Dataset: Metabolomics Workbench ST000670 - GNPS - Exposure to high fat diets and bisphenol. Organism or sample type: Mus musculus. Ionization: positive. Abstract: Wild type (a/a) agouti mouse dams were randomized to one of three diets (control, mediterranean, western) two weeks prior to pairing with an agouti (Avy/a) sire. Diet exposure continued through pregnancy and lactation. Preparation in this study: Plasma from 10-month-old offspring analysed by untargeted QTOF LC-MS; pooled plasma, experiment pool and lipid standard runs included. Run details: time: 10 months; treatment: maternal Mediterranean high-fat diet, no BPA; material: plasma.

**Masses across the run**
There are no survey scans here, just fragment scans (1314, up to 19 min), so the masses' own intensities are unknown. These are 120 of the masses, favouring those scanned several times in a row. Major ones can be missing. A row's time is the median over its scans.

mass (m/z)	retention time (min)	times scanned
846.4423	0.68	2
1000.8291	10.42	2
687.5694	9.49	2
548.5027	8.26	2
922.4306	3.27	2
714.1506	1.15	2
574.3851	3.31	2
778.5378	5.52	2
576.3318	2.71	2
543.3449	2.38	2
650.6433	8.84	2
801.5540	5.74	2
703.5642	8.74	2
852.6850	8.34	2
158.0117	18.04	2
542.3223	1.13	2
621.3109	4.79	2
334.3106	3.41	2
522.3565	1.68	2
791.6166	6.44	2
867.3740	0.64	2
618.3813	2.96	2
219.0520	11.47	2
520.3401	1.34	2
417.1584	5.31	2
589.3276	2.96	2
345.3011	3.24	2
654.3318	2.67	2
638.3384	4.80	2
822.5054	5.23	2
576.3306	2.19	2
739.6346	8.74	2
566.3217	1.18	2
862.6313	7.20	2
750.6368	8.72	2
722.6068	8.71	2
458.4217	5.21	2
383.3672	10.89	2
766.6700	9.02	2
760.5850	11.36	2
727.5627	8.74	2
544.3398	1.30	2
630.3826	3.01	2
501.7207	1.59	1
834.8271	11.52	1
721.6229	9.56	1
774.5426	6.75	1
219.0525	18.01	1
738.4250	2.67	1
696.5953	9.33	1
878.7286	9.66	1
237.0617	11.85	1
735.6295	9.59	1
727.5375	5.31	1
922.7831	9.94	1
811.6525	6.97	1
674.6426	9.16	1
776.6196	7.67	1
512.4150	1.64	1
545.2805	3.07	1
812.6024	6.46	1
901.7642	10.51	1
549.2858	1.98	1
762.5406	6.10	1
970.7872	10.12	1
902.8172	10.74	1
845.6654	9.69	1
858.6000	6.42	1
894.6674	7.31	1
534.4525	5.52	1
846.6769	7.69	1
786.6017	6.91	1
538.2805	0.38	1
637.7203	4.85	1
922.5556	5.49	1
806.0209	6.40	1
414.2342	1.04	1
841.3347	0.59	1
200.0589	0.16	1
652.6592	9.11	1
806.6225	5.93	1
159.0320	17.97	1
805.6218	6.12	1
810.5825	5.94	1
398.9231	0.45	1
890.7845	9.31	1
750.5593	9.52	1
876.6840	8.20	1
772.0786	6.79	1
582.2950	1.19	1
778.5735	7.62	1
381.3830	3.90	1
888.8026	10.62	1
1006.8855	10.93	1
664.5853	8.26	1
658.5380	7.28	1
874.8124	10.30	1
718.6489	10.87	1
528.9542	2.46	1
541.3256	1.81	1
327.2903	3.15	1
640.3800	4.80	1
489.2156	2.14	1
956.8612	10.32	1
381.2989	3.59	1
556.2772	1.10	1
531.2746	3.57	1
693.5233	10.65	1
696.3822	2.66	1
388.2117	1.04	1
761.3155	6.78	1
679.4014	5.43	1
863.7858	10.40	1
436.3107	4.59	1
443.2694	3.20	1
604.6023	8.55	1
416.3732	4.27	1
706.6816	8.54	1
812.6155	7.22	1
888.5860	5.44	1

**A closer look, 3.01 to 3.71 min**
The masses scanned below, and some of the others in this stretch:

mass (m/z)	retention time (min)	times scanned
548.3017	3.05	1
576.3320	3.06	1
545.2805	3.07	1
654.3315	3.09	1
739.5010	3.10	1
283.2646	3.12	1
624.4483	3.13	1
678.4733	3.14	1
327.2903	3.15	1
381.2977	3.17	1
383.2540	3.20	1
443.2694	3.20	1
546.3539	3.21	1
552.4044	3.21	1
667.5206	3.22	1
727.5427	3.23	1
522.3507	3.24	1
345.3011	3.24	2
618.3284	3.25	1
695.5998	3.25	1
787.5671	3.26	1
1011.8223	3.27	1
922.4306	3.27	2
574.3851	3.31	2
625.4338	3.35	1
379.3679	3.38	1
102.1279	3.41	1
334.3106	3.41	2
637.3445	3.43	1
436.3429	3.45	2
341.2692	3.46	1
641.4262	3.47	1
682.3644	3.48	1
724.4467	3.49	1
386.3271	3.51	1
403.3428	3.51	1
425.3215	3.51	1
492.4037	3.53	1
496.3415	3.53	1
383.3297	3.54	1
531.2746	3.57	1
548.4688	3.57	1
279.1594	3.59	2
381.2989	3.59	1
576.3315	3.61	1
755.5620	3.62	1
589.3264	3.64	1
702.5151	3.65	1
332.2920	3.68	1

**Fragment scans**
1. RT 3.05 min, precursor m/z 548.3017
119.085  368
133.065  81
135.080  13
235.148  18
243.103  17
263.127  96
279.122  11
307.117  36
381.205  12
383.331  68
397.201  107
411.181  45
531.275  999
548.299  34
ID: C33H42NO6+; most likely C33H38O6 as [M+NH4]+. No structure assigned.
Annotated peaks:
  119.085: C9H11+
  133.065: C9H9O+
  263.127: C15H19O4+
  397.201: C24H29O5+ (loss of C9H13NO)
  411.181: C24H27O6+ (loss of C9H15N)
  531.275: C33H39O6+ (loss of NH3)
  548.299: precursor

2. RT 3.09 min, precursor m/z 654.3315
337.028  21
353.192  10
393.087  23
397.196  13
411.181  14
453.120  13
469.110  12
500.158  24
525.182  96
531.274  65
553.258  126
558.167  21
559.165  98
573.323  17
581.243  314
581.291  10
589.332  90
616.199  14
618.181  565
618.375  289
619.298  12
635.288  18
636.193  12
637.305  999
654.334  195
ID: [M+NH4]+ of C33H50O8P2; best candidate, uncertain: CC(C)(C)c1ccc(OP2(=O)OCC3(CO2)COP(=O)(Oc2ccc(C(C)(C)C)cc2C(C)(C)C)OC3)c(C(C)(C)C)c1. This scan alone may not settle the call.
Structure candidates for C33H50O8P2 [M+NH4]+, most likely first:
  CC(C)(C)c1ccc(OP2(=O)OCC3(CO2)COP(=O)(Oc2ccc(C(C)(C)C)cc2C(C)(C)C)OC3)c(C(C)(C)C)c1, p=58%
  not listed, p=42%
Annotated peaks:
  525.182: C25H35O8P2+ (loss of C8H19N)
  581.243: C29H43O8P2+ (loss of C4H11N)
  637.305: C33H51O8P2+ (loss of NH3)
  654.334: precursor

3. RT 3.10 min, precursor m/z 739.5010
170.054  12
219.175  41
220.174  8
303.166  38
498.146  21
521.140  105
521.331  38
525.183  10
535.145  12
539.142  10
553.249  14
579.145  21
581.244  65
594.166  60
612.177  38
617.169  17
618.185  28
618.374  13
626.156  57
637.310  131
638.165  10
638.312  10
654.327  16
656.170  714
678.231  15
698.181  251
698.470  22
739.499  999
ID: Ion formula probably C41H71O11+. This scan alone may not settle the call. Much of the strong signal is not assigned to this ion.

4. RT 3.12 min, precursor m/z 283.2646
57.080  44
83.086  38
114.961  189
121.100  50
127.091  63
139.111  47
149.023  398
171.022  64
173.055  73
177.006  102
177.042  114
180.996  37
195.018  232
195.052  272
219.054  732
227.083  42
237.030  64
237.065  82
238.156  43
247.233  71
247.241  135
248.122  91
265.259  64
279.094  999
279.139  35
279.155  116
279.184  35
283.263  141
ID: The ion is C18H35O2+. This scan alone may not settle the call. Much of the strong signal is not assigned to this ion.

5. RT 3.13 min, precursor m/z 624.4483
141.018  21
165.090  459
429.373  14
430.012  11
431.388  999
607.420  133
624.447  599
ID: C35H62NO8+; most likely C35H58O8 as [M+NH4]+. No structure assigned.
Structure candidates for C35H58O8 [M+NH4]+, most likely first:
  Cc1c(C)c2c(c(C)c1OC1OC(C(=O)O)C(O)C(O)C1O)CCC(C)(CCCC(C)CCCC(C)CCCC(C)C)O2 (in silico), p=23%
  not listed, p=77%
Annotated peaks:
  165.090: C10H13O2+
  431.388: C29H51O2+ (loss of C6H11NO6)
  607.420: C35H59O8+ (loss of NH3)
  624.447: precursor

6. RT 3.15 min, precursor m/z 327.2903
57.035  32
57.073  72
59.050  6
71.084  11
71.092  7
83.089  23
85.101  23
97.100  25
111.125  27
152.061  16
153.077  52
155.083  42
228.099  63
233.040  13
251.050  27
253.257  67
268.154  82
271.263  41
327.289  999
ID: Ion formula probably C20H39O3+. This scan alone may not settle the call.

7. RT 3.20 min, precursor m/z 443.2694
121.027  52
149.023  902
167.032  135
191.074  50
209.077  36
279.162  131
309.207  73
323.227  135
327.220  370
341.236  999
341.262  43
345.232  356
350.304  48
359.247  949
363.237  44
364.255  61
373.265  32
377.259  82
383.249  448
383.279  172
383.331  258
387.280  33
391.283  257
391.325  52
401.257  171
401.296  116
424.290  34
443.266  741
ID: Losses from the precursor: C2H2O to 401.257, C2H4O2 to 383.249.

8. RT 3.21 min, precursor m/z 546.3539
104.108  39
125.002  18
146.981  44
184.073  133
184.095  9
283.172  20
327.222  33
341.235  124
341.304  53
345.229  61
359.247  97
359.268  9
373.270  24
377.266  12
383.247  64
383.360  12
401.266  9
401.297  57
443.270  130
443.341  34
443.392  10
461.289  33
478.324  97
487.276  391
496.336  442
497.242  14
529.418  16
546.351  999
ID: Ion formula probably C26H54NNaO7P+.
Annotated peaks:
  104.108: C5H14NO+
  146.981: C2H5NaO4P+
  341.304: C21H41O3+
  478.324: C22H50NNaO6P+ (loss of C4H4O)
  487.276: C23H45NaO7P+ (loss of C3H9N)
  546.351: precursor

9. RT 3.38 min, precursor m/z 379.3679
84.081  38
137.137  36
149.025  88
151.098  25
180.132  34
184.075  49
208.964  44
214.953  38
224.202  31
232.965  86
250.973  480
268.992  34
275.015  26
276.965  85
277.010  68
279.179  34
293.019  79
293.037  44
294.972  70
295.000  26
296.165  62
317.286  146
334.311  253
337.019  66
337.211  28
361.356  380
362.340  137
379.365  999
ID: Losses from the precursor: NH3 to 362.340, H2O to 361.356, C2H7N to 334.311. By mass alone: 84.081 C5H10N+.

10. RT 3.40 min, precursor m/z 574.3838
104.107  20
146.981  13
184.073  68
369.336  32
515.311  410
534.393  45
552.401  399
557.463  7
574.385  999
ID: C28H58NNaO7P+; most likely C28H58NO7P as [M+Na]+. No structure assigned.
Annotated peaks:
  104.107: C5H14NO+
  369.336: C23H45O3+
  515.311: C25H49NaO7P+ (loss of C3H9N)
  534.393: C28H57NO6P+ (loss of HNaO)
  574.385: precursor

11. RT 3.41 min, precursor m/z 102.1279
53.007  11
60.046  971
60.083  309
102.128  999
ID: Ion formula probably C6H16N+.

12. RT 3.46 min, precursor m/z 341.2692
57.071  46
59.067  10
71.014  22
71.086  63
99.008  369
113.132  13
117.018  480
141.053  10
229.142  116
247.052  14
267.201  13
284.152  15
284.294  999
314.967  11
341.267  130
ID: C20H37O4+; most likely C20H36O4 as [M+H]+. No structure assigned.

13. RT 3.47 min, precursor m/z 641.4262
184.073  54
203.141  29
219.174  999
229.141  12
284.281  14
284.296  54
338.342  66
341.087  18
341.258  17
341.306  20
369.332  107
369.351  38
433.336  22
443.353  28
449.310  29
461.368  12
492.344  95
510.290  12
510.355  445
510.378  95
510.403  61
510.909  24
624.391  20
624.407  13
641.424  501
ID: Ion formula probably C32H63N2NaO7P+. Another ion of the same compound would help confirm this.
Annotated peaks:
  219.174: C15H23O+
  284.296: C18H38NO+
  338.342: C22H44NO+
  510.403: C28H58NNaO3P+ (loss of C4H5NO4)
  641.424: precursor

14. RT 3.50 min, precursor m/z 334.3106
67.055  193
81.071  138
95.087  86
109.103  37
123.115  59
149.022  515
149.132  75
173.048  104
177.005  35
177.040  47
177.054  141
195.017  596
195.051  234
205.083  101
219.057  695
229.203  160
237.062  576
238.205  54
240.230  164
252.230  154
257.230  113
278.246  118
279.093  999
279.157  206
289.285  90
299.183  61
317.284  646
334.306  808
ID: Losses from the precursor: NH3 to 317.284. By mass alone: 149.132 C11H17+.

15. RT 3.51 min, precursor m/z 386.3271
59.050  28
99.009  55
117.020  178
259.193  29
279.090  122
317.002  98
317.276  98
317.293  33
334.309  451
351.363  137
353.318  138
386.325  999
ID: Ion formula probably C22H44NO4+.

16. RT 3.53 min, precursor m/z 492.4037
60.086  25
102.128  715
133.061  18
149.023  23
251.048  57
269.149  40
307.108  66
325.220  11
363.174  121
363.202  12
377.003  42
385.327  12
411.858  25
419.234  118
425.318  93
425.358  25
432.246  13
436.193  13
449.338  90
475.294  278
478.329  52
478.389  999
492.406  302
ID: Ion formula probably C30H54NO4+. This scan alone may not settle the call.
Annotated peaks:
  102.128: C6H16N+
  478.389: C29H52NO4+ (loss of CH2)
  492.406: precursor

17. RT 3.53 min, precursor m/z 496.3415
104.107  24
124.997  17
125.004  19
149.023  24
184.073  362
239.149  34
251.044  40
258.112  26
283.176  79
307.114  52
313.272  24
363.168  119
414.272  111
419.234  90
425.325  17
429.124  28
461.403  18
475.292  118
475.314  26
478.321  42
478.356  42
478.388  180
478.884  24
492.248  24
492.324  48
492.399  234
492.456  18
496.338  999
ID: [M+H]+ of LPC 16:0, C24H50NO7P (rule-based lipid annotation).
Annotated peaks:
  104.107: C5H14NO+
  149.023: C8H5O3+
  184.073: C5H15NO4P+
  313.272: C19H37O3+ (loss of C5H14NO4P)
  496.338: precursor

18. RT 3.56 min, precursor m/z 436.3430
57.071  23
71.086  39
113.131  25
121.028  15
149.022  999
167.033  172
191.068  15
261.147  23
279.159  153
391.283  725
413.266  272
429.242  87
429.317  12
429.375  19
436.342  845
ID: C26H46NO4+; most likely C26H42O4 as [M+NH4]+. No structure assigned. This scan alone may not settle the call.
Annotated peaks:
  149.022: C8H5O3+
  167.033: C8H7O4+
  279.159: C16H23O4+ (loss of C10H23N)
  391.283: C24H39O4+ (loss of C2H7N)
  436.342: precursor

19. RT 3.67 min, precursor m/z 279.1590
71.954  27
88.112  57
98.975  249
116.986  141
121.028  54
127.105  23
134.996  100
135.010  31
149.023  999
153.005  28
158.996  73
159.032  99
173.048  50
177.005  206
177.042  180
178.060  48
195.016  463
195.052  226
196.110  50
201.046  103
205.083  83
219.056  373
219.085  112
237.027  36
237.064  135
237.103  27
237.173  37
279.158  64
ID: C16H23O4+; most likely C16H22O4 as [M+H]+. No structure assigned. Much of the strong signal is not assigned to this ion.

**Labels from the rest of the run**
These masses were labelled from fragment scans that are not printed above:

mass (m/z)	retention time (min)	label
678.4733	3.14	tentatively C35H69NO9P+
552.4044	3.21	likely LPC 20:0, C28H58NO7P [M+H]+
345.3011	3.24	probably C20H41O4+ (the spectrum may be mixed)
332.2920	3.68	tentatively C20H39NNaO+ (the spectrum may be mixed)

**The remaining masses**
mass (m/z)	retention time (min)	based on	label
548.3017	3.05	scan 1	probably C33H38O6 [M+NH4]+
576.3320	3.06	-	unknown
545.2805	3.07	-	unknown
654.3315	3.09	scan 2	tentatively CC(C)(C)c1ccc(OP2(=O)OCC3(CO2)COP(=O)(Oc2ccc(C(C)(C)C)cc2C(C)(C)C)OC3)c(C(C)(C)C)c1, C33H50O8P2 [M+NH4]+, usually a lab contaminant
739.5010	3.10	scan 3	tentatively C41H71O11+ (the spectrum may be mixed)
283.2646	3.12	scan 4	probably C18H35O2+ (the spectrum may be mixed)
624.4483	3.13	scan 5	probably C35H58O8 [M+NH4]+
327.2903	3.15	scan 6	tentatively C20H39O3+
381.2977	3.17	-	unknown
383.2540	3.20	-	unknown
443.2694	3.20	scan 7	unknown
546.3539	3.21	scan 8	tentatively C26H54NNaO7P+
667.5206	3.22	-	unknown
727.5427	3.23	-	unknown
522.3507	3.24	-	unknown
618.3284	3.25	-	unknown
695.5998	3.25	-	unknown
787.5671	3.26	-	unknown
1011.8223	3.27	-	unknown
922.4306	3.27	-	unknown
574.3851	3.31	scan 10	probably C28H58NO7P [M+Na]+
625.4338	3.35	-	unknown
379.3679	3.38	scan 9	unknown
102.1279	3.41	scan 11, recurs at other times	tentatively C6H16N+ (perhaps background, or a peak's tail)
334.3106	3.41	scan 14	unknown
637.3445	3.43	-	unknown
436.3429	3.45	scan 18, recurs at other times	probably C26H42O4 [M+NH4]+ (perhaps background, or a peak's tail)
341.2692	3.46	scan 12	probably C20H36O4 [M+H]+
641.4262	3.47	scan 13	tentatively C32H63N2NaO7P+
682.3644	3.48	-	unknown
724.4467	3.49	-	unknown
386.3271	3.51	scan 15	tentatively C22H44NO4+
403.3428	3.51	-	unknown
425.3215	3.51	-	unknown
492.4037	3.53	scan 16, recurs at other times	tentatively C30H54NO4+ (perhaps background, or a peak's tail)
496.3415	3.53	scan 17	LPC 16:0, C24H50NO7P [M+H]+
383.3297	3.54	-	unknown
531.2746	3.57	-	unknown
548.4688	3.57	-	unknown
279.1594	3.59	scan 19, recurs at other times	probably C16H22O4 [M+H]+ (the spectrum may be mixed) (perhaps background, or a peak's tail)
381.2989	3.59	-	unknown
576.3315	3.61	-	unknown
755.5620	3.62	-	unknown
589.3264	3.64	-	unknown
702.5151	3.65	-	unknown